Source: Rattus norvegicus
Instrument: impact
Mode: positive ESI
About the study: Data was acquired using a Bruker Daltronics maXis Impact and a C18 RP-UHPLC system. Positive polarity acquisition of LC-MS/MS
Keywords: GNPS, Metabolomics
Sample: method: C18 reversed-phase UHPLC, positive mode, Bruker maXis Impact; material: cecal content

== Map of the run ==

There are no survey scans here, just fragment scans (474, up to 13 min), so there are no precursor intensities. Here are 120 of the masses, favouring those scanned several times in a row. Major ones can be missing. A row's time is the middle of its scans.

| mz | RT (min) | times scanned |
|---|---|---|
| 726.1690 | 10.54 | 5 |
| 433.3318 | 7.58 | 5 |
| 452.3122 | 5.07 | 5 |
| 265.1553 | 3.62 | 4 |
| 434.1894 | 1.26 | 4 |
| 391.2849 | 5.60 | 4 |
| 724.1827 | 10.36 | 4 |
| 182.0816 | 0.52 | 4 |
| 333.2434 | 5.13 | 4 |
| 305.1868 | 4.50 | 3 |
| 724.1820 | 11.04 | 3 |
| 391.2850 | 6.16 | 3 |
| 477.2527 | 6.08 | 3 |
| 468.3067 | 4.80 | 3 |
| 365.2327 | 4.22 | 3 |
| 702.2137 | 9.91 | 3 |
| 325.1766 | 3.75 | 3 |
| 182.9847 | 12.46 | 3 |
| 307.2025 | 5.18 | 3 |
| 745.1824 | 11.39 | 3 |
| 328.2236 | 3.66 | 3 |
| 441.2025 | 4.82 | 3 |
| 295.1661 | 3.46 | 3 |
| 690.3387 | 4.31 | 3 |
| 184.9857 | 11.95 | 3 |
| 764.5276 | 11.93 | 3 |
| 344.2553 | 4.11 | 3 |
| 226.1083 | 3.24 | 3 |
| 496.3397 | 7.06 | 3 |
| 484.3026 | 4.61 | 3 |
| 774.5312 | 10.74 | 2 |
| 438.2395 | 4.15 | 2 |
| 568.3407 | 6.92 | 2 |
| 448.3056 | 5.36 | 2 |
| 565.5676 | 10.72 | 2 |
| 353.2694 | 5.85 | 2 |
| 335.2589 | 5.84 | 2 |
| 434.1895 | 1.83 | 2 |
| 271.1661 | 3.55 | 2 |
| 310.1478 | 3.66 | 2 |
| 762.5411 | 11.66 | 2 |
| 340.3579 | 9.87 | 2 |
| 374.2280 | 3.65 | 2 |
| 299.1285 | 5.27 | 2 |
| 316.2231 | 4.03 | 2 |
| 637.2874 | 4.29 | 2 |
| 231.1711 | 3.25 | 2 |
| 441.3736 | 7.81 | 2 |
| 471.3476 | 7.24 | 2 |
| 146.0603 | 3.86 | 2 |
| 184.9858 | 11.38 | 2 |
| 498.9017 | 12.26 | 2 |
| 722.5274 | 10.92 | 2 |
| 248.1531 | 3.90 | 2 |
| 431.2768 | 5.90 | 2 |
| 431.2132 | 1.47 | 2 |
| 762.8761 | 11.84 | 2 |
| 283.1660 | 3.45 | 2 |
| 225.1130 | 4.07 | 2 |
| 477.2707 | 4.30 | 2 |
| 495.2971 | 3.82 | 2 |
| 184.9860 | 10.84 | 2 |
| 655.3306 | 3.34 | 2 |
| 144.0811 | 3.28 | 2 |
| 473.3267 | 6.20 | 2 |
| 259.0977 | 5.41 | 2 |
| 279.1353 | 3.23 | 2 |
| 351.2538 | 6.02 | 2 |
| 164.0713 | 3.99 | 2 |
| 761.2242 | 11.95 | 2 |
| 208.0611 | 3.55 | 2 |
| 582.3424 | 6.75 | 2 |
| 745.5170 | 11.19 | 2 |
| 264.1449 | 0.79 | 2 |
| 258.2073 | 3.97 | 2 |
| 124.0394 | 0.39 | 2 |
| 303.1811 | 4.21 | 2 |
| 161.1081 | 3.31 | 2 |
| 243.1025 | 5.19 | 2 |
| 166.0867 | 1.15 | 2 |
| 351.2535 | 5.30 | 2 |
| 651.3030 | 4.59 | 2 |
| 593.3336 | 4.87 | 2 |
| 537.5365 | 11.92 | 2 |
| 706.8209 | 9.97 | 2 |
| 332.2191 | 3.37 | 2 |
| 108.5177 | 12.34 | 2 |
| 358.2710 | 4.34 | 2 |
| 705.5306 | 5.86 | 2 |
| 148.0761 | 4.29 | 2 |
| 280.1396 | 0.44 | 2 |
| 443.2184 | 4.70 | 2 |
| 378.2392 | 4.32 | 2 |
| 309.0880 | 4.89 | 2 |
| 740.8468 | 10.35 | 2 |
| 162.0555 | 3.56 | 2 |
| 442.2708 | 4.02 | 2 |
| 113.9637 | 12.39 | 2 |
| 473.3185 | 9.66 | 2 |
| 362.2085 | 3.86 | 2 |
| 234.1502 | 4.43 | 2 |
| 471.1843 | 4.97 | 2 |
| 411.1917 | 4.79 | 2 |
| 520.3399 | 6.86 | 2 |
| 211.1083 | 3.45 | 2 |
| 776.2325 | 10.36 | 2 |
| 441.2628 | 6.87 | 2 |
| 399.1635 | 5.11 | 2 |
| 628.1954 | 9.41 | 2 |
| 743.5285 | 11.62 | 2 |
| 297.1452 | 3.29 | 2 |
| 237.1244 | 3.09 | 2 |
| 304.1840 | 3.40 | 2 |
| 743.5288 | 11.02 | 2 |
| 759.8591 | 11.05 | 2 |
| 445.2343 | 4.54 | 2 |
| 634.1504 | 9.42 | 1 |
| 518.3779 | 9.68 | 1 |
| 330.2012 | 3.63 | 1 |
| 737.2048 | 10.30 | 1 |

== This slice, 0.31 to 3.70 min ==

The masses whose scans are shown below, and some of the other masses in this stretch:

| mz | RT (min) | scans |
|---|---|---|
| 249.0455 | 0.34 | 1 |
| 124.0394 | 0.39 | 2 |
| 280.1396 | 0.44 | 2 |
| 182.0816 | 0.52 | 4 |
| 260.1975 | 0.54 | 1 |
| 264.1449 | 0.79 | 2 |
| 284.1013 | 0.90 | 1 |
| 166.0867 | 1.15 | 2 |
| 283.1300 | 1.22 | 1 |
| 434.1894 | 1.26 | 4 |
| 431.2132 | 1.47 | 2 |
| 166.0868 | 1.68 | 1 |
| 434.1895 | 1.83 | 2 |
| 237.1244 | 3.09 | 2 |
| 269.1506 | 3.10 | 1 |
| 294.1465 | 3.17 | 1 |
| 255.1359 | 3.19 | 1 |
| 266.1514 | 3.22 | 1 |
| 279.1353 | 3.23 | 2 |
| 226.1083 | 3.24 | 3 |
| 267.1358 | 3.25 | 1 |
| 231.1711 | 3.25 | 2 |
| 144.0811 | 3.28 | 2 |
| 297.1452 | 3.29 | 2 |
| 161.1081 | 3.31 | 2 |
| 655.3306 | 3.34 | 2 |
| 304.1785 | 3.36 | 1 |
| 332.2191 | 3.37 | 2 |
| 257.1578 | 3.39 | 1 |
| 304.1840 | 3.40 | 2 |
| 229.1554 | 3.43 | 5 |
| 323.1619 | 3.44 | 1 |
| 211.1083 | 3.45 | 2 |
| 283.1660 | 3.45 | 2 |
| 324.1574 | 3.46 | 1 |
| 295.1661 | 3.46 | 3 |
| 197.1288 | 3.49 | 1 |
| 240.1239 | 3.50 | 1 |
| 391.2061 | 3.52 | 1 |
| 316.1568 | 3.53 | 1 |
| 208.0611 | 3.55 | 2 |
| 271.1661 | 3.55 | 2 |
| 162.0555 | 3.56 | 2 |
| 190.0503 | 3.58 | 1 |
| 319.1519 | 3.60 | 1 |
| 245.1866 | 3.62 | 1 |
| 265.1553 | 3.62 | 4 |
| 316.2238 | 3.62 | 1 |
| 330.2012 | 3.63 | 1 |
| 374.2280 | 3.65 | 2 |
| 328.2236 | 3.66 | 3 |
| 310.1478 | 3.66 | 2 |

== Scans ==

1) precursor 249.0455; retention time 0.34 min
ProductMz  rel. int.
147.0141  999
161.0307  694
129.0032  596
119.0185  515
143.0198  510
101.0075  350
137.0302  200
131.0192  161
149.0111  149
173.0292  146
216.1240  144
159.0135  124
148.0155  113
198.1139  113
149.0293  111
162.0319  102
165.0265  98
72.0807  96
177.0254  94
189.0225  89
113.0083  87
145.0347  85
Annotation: Unknown.

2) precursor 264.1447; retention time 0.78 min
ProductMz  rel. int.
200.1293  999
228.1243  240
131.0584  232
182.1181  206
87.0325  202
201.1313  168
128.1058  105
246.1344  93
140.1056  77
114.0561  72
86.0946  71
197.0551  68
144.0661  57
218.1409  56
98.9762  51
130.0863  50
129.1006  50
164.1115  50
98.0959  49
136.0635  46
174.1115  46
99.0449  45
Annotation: Tentative composition C11H22NO6+. This scan alone may not settle the call.

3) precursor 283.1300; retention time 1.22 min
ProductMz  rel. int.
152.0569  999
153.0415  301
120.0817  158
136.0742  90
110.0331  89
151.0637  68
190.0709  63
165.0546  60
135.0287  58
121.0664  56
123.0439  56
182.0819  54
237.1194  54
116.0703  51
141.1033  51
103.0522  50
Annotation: Tentative composition C13H19N2O5+. This scan alone may not settle the call.

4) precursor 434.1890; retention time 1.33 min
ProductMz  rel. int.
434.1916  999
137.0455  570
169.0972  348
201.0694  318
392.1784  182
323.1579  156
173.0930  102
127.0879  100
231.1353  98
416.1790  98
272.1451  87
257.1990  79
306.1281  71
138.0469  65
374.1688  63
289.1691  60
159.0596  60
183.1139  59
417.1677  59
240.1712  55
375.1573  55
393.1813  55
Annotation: Precursor loses H2O to 416.1790, C2H2O to 392.1784, C2H4O2 to 374.1688.

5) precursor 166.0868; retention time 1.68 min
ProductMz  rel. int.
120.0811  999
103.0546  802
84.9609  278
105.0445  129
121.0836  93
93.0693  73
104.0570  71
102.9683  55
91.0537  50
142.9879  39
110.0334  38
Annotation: [M+H]+ of C9H11NO2; best candidate, uncertain: Phenylalanine, NC(Cc1ccccc1)C(=O)O. Likely class: Carboxylic acids and derivatives.
Candidates for C9H11NO2 [M+H]+, with the chance of each: 55% Phenylalanine, NC(Cc1ccccc1)C(=O)O | 45% none of these
Peak formulas, by exact mass: 120.0811 = C8H10N+ (CH2O2 lost) | 103.0546 = C8H7+ (CH5NO2 lost) | 93.0693 = C7H9+ (C2H3NO2 lost) | 91.0537 = C7H7+ (C2H5NO2 lost)

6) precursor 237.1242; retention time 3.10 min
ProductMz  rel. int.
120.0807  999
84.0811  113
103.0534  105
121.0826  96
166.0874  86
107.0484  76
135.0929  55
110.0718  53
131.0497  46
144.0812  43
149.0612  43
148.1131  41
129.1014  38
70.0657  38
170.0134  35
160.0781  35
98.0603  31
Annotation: C12H17N2O3+; most likely C12H16N2O3 as [M+H]+. No structure assigned. Likely class: Carboxylic acids and derivatives. This scan alone may not settle the call.
Candidates for C12H16N2O3 [M+H]+, with the chance of each: 15% Ala-phe, CC(N)C(=O)NC(Cc1ccccc1)C(=O)O | 85% none of these
Peak formulas, by exact mass: 148.1131 = C10H14N+ (C2H3NO3 lost) | 144.0812 = C10H10N+ (C2H7NO3 lost) | 131.0497 = C9H7O+ | 120.0807 = C8H10N+ | 107.0484 = C7H7O+ | 103.0534 = C8H7+ | 84.0811 = C5H10N+

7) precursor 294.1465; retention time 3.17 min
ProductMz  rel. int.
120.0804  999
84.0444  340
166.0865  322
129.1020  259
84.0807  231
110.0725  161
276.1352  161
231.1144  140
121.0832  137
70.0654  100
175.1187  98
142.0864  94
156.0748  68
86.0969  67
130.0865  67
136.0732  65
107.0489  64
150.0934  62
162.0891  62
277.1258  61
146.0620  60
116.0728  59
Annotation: [M+H]+ of C14H19N3O4; probably Gln-Phe, NC(=O)CCC(N)C(=O)NC(Cc1ccccc1)C(=O)O or a near isomer. Likely class: Carboxylic acids and derivatives.
Peak formulas, by exact mass: 276.1352 = C14H18N3O3+ (H2O lost) | 166.0865 = C9H12NO2+ | 142.0864 = C7H12NO2+ | 130.0865 = C6H12NO2+ | 129.1020 = C6H13N2O+ | 120.0804 = C8H10N+ | 107.0489 = C7H7O+ | 86.0969 = C5H12N+ | 84.0807 = C5H10N+ | 84.0444 = C4H6NO+ | 70.0654 = C4H8N+

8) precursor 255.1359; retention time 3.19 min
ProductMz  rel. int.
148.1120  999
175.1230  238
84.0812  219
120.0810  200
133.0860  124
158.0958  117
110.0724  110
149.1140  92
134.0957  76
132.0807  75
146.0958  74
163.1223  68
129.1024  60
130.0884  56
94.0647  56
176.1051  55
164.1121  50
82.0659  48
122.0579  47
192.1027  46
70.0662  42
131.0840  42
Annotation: C12H19N2O4+; most likely C12H18N2O4 as [M+H]+. No structure assigned.
Peak formulas, by exact mass: 192.1027 = C11H14NO2+ (CH5NO2 lost) | 175.1230 = C11H15N2+ (CH4O4 lost) | 163.1223 = C10H15N2+ (C2H4O4 lost) | 158.0958 = C11H12N+ | 148.1120 = C10H14N+ | 146.0958 = C10H12N+ | 134.0957 = C9H12N+ | 133.0860 = C6H13O3+ | 132.0807 = C9H10N+ | 129.1024 = C6H13N2O+ | 120.0810 = C8H10N+ | 94.0647 = C6H8N+ | 84.0812 = C5H10N+ | 82.0659 = C5H8N+ | 70.0662 = C4H8N+

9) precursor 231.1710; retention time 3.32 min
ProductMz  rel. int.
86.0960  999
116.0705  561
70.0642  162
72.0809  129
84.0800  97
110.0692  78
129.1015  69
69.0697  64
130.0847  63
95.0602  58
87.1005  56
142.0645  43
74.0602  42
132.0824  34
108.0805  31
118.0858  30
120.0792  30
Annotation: [M+H]+ of C11H22N2O3; a weak lead is H-Ile-Val-OH, CCC(C)C(N)C(=O)NC(C(=O)O)C(C)C or something close to it. Likely class: Carboxylic acids and derivatives.
Candidates for C11H22N2O3 [M+H]+, with the chance of each: 11% H-Ile-Val-OH, CCC(C)C(N)C(=O)NC(C(=O)O)C(C)C | 9% Leucylvaline, CC(C)CC(N)C(=O)NC(C(=O)O)C(C)C | 80% none of these
Peak formulas, by exact mass: 129.1015 = C6H13N2O+ | 116.0705 = C5H10NO2+ | 95.0602 = C5H7N2+ | 86.0960 = C5H12N+ | 84.0800 = C5H10N+ | 74.0602 = C3H8NO+ | 72.0809 = C4H10N+ | 70.0642 = C4H8N+ | 69.0697 = C5H9+

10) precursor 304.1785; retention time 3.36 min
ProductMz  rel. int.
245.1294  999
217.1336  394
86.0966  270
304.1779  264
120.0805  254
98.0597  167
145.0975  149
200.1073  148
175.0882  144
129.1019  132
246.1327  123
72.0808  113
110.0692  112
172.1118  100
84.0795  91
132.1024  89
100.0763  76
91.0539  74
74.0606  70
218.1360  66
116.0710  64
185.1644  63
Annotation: [M+H]+ of C15H21N5O2; probably N=C(N)NCCCC1NC(=O)C(Cc2ccccc2)NC1=O or a near isomer. Likely class: Carboxylic acids and derivatives.
Peak formulas, by exact mass: 304.1779 = precursor | 245.1294 = C14H17N2O2+ (CH5N3 lost) | 217.1336 = C13H17N2O+ (C2H5N3O lost) | 200.1073 = C13H14NO+ | 172.1118 = C12H14N+ | 145.0975 = C6H13N2O2+ | 132.1024 = C6H14NO2+ | 129.1019 = C6H13N2O+ | 120.0805 = C8H10N+ | 116.0710 = C5H10NO2+ | 100.0763 = C5H10NO+ | 98.0597 = C5H8NO+ | 91.0539 = C7H7+ | 86.0966 = C5H12N+ | 74.0606 = C3H8NO+ | 72.0808 = C4H10N+

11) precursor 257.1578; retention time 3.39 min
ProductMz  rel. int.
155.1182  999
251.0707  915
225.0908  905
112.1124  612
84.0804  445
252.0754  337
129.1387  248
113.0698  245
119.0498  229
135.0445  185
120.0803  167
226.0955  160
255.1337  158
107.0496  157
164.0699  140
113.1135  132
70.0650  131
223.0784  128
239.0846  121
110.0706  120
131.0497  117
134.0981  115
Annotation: Fragments with one fitting formula: 129.1387 C7H17N2+, 84.0804 C5H10N+, 70.0650 C4H8N+. Commonly read as 84.0804 (lysine or pipecolate immonium), though other structures fit.

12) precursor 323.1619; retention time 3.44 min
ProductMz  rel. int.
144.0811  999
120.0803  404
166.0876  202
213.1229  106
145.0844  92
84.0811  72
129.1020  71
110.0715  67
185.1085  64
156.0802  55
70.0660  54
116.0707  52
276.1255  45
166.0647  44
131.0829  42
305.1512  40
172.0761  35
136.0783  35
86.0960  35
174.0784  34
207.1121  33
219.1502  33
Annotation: Tentative composition C16H23N2O5+.
Peak formulas, by exact mass: 213.1229 = C10H17N2O3+ | 166.0647 = C12H8N+ | 156.0802 = C11H10N+ | 144.0811 = C10H10N+ | 129.1020 = C6H13N2O+ | 120.0803 = C8H10N+ | 116.0707 = C5H10NO2+ | 84.0811 = C5H10N+ | 70.0660 = C4H8N+

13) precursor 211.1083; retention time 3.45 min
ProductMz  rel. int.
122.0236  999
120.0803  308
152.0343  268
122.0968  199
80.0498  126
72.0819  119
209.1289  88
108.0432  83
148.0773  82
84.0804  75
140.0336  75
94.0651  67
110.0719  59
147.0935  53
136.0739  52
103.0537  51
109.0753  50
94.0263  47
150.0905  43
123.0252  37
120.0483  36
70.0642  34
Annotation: C10H15N2O3+; most likely C10H14N2O3 as [M+H]+. No structure assigned.
Peak formulas, by exact mass: 152.0343 = C7H6NO3+ (C3H9N lost) | 150.0905 = C9H12NO+ (CH3NO2 lost) | 140.0336 = C6H6NO3+ (C4H9N lost) | 122.0968 = C8H12N+ (C2H3NO3 lost) | 122.0236 = C6H4NO2+ (C4H11NO lost) | 120.0803 = C8H10N+ (C2H5NO3 lost) | 109.0753 = C6H9N2+ | 103.0537 = C8H7+ | 94.0651 = C6H8N+ | 84.0804 = C5H10N+ | 80.0498 = C5H6N+

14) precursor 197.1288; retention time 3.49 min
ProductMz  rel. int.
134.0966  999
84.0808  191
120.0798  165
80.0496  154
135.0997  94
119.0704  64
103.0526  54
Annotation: Composition C10H17N2O2+; not identified further. Likely class: Carboxylic acids and derivatives. Possibly formed in the source.
Peak formulas, by exact mass: 134.0966 = C9H12N+ (CH5NO2 lost) | 84.0808 = C5H10N+ | 80.0496 = C5H6N+

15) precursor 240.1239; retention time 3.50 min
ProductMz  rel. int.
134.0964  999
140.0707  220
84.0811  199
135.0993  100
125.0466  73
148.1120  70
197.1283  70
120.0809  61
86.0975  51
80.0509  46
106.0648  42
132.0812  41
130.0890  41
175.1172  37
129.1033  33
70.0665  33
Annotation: Tentative composition C12H18NO4+. This spectrum alone may not be enough to confirm it.
Peak formulas, by exact mass: 148.1120 = C10H14N+ (C2H4O4 lost) | 140.0707 = C7H10NO2+ | 134.0964 = C9H12N+ | 132.0812 = C9H10N+ | 120.0809 = C8H10N+ | 106.0648 = C7H8N+ | 84.0811 = C5H10N+

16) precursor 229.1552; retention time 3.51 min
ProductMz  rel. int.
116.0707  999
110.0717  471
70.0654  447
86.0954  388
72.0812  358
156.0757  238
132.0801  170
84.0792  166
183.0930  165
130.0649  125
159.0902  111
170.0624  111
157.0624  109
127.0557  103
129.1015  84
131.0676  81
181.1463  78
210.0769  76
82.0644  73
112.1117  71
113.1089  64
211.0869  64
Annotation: C11H21N2O3+; most likely C11H20N2O3 as [M+H]+. No structure assigned. Likely class: Carboxylic acids and derivatives.
Candidates for C11H20N2O3 [M+H]+, with the chance of each: 18% Leucylproline, CC(C)CC(N)C(=O)N1CCCC1C(=O)O | 4% H-Ile-Pro-OH, CCC(C)C(N)C(=O)N1CCCC1C(=O)O | 78% none of these
Peak formulas, by exact mass: 132.0801 = C9H10N+ | 130.0649 = C9H8N+ | 129.1015 = C6H13N2O+ | 116.0707 = C5H10NO2+ | 112.1117 = C7H14N+ | 82.0644 = C5H8N+ | 72.0812 = C4H10N+ | 70.0654 = C4H8N+

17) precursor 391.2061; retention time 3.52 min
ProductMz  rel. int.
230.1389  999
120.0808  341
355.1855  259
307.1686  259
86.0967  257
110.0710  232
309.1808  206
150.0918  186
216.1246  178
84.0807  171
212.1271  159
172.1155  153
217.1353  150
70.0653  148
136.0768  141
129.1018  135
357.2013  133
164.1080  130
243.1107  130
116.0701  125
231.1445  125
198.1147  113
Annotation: Precursor loses 2 H2O to 355.1855. Fragments with one fitting formula: 150.0918 C9H12NO+, 120.0808 C8H10N+, 116.0701 C5H10NO2+, 110.0710 C5H8N3+, 86.0967 C5H12N+, 84.0807 C5H10N+, 70.0653 C4H8N+. Commonly read as 120.0808 (phenylalanine immonium), 110.0710 (histidine immonium), 86.0967 (leucine or isoleucine immonium), though other structures fit.

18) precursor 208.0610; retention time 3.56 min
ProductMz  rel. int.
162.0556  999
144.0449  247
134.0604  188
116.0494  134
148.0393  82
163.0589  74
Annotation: C10H10NO4+; most likely C10H9NO4 as [M+H]+. No structure assigned. Likely class: Indoles and derivatives.
Candidates for C10H9NO4 [M+H]+, with the chance of each: 14% 2-(7-hydroxy-2-oxo-1,3-dihydroindol-3-yl)acetic acid, O=C(O)CC1C(=O)Nc2c(O)cccc21 | 5% 2-(6-hydroxy-2-oxo-1,3-dihydroindol-3-yl)acetic acid, O=C(O)CC1C(=O)Nc2cc(O)ccc21 | 3% 2-(5-hydroxy-2-oxo-1,3-dihydroindol-3-yl)acetic acid, O=C(O)CC1C(=O)Nc2ccc(O)cc21 (in silico) | 78% none of these
Peak formulas, by exact mass: 162.0556 = C9H8NO2+ (CH2O2 lost) | 148.0393 = C8H6NO2+ (C2H4O2 lost) | 144.0449 = C9H6NO+ (CH2O2 + H2O lost) | 134.0604 = C8H8NO+ (C2H2O3 lost) | 116.0494 = C8H6N+ (C2H4O4 lost)

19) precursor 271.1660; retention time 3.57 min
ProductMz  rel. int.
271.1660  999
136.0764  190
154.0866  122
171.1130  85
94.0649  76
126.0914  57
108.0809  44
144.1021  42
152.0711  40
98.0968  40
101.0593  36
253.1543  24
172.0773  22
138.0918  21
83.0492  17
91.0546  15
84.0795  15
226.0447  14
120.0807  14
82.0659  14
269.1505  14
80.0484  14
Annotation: C13H23N2O4+; most likely C13H22N2O4 as [M+H]+. No structure assigned.
Candidates for C13H22N2O4 [M+H]+, with the chance of each: 10% O=C(O)CCCCN=CCC=NCCCCC(=O)O (in silico) | 90% none of these
Peak formulas, by exact mass: 271.1660 = precursor | 253.1543 = C13H21N2O3+ (H2O lost) | 171.1130 = C8H15N2O2+ | 154.0866 = C8H12NO2+ | 152.0711 = C8H10NO2+ | 144.1021 = C7H14NO2+ | 138.0918 = C8H12NO+ | 136.0764 = C8H10NO+ | 126.0914 = C7H12NO+ | 120.0807 = C8H10N+ | 108.0809 = C7H10N+ | 101.0593 = C5H9O2+ | 98.0968 = C6H12N+ | 94.0649 = C6H8N+ | 91.0546 = C7H7+ | 83.0492 = C5H7O+ | 82.0659 = C5H8N+

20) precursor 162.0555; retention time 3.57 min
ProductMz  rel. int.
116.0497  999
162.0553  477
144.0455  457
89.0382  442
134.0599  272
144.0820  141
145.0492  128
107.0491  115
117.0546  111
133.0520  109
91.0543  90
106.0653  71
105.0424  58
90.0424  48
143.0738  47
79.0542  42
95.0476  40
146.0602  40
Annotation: C9H8NO2+; most likely C9H7NO2 as [M+H]+. No structure assigned. Likely class: Quinolines and derivatives.
Candidates for C9H7NO2 [M+H]+, with the chance of each: 7% 2,8-Quinolinediol, O=c1ccc2cccc(O)c2[nH]1 | 4% quinoline-2,6-diol, Oc1ccc2nc(O)ccc2c1 | 4% Quinoline-4,8-diol, Oc1ccnc2c(O)cccc12 | 85% none of these
Peak formulas, by exact mass: 162.0553 = precursor | 134.0599 = C8H8NO+ (CO lost) | 133.0520 = C8H7NO+• | 116.0497 = C8H6N+ (CH2O2 lost) | 107.0491 = C7H7O+ (C2HNO lost) | 106.0653 = C7H8N+ (C2O2 lost) | 91.0543 = C7H7+ (C2HNO2 lost) | 89.0382 = C7H5+ (C2H3NO2 lost) | 79.0542 = C6H7+ (C3HNO2 lost)

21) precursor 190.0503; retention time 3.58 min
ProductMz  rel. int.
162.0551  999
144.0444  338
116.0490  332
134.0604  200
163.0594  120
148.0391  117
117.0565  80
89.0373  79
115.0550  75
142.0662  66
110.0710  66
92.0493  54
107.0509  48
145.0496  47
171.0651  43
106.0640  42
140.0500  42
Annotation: Elutes with scan 18, and together they fit one molecule, C10H9NO4, as [M+H]+ there and [M+H-H2O]+ here. So this ion is probably C10H8NO3+.
Peak formulas, by exact mass: 162.0551 = C9H8NO2+ (CO lost) | 144.0444 = C9H6NO+ (CH2O2 lost) | 134.0604 = C8H8NO+ (C2O2 lost) | 116.0490 = C8H6N+ (C2H2O3 lost) | 115.0550 = C9H7+ (CHNO3 lost)

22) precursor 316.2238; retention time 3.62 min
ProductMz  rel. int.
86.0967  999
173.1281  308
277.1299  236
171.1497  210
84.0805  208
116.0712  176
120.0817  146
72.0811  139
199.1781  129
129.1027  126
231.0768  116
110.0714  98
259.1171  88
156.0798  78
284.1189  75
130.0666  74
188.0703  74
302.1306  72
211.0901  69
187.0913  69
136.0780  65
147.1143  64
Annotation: C15H30N3O4+; most likely C15H29N3O4 as [M+H]+. No structure assigned.
Peak formulas, by exact mass: 173.1281 = C8H17N2O2+ | 171.1497 = C9H19N2O+ | 129.1027 = C6H13N2O+ | 120.0817 = C8H10N+ | 116.0712 = C5H10NO2+ | 110.0714 = C5H8N3+ | 86.0967 = C5H12N+ | 84.0805 = C5H10N+ | 72.0811 = C4H10N+

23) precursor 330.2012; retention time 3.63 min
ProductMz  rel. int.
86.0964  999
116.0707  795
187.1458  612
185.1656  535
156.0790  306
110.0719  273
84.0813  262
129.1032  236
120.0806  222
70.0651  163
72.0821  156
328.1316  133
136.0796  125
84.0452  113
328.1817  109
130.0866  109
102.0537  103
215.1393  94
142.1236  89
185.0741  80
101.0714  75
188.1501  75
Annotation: C15H28N3O5+; most likely C15H27N3O5 as [M+H]+. No structure assigned. Likely class: Carboxylic acids and derivatives.
Candidates for C15H27N3O5 [M+H]+, with the chance of each: 10% Thr-Ile-Pro, CCC(C)C(NC(=O)C(N)C(C)O)C(=O)N1CCCC1C(=O)O | 7% Thr-Leu-Pro, CC(C)CC(NC(=O)C(N)C(C)O)C(=O)N1CCCC1C(=O)O | 83% none of these
Peak formulas, by exact mass: 215.1393 = C10H19N2O3+ | 185.1656 = C10H21N2O+ | 142.1236 = C8H16NO+ | 130.0866 = C6H12NO2+ | 129.1032 = C6H13N2O+ | 120.0806 = C8H10N+ | 116.0707 = C5H10NO2+ | 110.0719 = C5H8N3+ | 101.0714 = C4H9N2O+ | 86.0964 = C5H12N+ | 84.0813 = C5H10N+ | 84.0452 = C4H6NO+ | 70.0651 = C4H8N+

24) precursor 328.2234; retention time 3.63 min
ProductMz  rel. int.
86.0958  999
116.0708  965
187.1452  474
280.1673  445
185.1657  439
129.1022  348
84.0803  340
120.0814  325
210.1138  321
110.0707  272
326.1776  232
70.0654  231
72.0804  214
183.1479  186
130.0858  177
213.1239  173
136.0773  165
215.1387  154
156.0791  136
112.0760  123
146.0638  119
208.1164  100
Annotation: C16H30N3O4+; most likely C16H29N3O4 as [M+H]+. No structure assigned.
Candidates for C16H29N3O4 [M+H]+, with the chance of each: 23% Leu-Val-Pro, CC(C)CC(N)C(=O)NC(C(=O)N1CCCC1C(=O)O)C(C)C | 15% Ile-Val-Pro, CCC(C)C(N)C(=O)NC(C(=O)N1CCCC1C(=O)O)C(C)C | 7% Val-Leu-Pro, CC(C)CC(NC(=O)C(N)C(C)C)C(=O)N1CCCC1C(=O)O | 6% Val-Ile-Pro, CCC(C)C(NC(=O)C(N)C(C)C)C(=O)N1CCCC1C(=O)O | 49% none of these
Peak formulas, by exact mass: 215.1387 = C10H19N2O3+ | 213.1239 = C10H17N2O3+ | 185.1657 = C10H21N2O+ | 130.0858 = C6H12NO2+ | 129.1022 = C6H13N2O+ | 120.0814 = C8H10N+ | 116.0708 = C5H10NO2+ | 112.0760 = C6H10NO+ | 110.0707 = C5H8N3+ | 86.0958 = C5H12N+ | 84.0803 = C5H10N+ | 72.0804 = C4H10N+ | 70.0654 = C4H8N+

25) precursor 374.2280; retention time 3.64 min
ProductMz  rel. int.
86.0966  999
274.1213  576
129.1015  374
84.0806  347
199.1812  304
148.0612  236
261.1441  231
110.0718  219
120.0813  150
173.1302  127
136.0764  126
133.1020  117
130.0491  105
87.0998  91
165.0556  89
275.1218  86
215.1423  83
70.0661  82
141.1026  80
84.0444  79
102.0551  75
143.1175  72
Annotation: C17H32N3O6+; most likely C17H31N3O6 as [M+H]+. No structure assigned. This scan alone may not settle the call.
Candidates for C17H31N3O6 [M+H]+, with the chance of each: 15% Leu-Leu-Glu, CC(C)CC(N)C(=O)NC(CC(C)C)C(=O)NC(CCC(=O)O)C(=O)O | 8% Ile-Ile-Glu, CCC(C)C(N)C(=O)NC(C(=O)NC(CCC(=O)O)C(=O)O)C(C)CC | 5% Ile-Leu-Glu, CCC(C)C(N)C(=O)NC(CC(C)C)C(=O)NC(CCC(=O)O)C(=O)O | 3% Leu-Ile-Glu, CCC(C)C(NC(=O)C(N)CC(C)C)C(=O)NC(CCC(=O)O)C(=O)O | 3% Ile-Glu-Ile, CCC(C)C(N)C(=O)NC(CCC(=O)O)C(=O)NC(C(=O)O)C(C)CC | 66% none of these
Peak formulas, by exact mass: 261.1441 = C11H21N2O5+ | 215.1423 = C15H19O+ | 199.1812 = C11H23N2O+ | 165.0556 = C9H9O3+ | 148.0612 = C5H10NO4+ | 143.1175 = C7H15N2O+ | 141.1026 = C7H13N2O+ | 136.0764 = C8H10NO+ | 133.1020 = C10H13+ | 130.0491 = C5H8NO3+ | 129.1015 = C6H13N2O+ | 120.0813 = C8H10N+ | 110.0718 = C5H8N3+ | 102.0551 = C4H8NO2+ | 86.0966 = C5H12N+ | 84.0806 = C5H10N+ | 84.0444 = C4H6NO+ | 70.0661 = C4H8N+

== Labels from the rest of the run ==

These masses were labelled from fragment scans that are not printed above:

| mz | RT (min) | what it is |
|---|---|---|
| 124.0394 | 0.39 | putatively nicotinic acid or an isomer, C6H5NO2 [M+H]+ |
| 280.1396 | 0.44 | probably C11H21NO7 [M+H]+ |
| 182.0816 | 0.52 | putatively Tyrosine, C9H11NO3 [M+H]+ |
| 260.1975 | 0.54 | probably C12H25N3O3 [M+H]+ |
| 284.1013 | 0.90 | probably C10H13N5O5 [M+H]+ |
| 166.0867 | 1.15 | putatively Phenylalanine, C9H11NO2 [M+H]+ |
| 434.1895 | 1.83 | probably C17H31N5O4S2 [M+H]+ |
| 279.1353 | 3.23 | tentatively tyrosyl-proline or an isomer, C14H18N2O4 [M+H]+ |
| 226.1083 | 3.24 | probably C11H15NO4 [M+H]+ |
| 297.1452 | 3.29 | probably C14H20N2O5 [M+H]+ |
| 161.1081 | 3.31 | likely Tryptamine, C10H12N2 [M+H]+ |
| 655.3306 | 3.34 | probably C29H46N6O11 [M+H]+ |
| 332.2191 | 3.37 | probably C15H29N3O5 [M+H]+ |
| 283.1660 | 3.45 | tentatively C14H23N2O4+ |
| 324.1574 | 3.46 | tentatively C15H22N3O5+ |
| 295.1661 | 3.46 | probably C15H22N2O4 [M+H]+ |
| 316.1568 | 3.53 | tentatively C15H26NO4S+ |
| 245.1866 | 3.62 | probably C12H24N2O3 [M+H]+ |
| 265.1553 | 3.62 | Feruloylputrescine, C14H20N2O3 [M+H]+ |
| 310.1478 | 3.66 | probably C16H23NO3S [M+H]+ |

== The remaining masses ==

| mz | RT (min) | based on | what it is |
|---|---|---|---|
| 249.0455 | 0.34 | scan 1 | unlabelled |
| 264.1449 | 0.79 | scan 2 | tentatively C11H22NO6+ |
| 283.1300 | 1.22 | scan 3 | tentatively C13H19N2O5+ |
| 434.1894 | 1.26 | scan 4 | unlabelled |
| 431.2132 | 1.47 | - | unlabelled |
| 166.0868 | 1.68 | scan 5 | tentatively Phenylalanine, C9H11NO2 [M+H]+ |
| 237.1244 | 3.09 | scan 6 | probably C12H16N2O3 [M+H]+ |
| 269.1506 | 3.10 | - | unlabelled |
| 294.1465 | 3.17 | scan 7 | likely Gln-Phe or an isomer, C14H19N3O4 [M+H]+ |
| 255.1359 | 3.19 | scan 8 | probably C12H18N2O4 [M+H]+ |
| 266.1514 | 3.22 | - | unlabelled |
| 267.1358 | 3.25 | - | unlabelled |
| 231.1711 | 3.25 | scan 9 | tentatively H-Ile-Val-OH or an isomer, C11H22N2O3 [M+H]+ |
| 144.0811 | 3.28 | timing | probably [M+H-NH3]+ of the molecule that gives 161.1081 (likely Tryptamine) |
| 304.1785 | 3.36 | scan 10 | likely N=C(N)NCCCC1NC(=O)C(Cc2ccccc2)NC1=O or an isomer, C15H21N5O2 [M+H]+ |
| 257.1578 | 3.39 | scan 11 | unlabelled |
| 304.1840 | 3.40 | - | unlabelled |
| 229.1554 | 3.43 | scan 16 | probably C11H20N2O3 [M+H]+ |
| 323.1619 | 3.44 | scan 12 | tentatively C16H23N2O5+ |
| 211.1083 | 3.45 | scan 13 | probably C10H14N2O3 [M+H]+ |
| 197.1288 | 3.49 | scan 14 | C10H17N2O2+ |
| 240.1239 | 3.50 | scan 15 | tentatively C12H18NO4+ |
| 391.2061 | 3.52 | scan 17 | unlabelled |
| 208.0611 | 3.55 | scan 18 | probably C10H9NO4 [M+H]+ |
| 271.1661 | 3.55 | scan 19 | probably C13H22N2O4 [M+H]+ |
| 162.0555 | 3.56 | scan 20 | probably C9H7NO2 [M+H]+ |
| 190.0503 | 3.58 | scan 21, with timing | probably [M+H-H2O]+ of the molecule that gives 208.0611 (C10H9NO4) |
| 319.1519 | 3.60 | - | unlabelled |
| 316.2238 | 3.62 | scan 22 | probably C15H29N3O4 [M+H]+ |
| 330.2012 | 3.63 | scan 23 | probably C15H27N3O5 [M+H]+ |
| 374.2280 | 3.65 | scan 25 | probably C17H31N3O6 [M+H]+ |
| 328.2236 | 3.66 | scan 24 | probably C16H29N3O4 [M+H]+ |

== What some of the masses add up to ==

- At 3.31 min, 2 masses probably come from one molecule, likely Tryptamine (C10H12N2): 161.1081 [M+H]+ and 144.0811 [M+H-NH3]+.
- At 3.55 min, 2 masses probably come from one molecule, C10H9NO4: 208.0611 [M+H]+ and 190.0503 [M+H-H2O]+.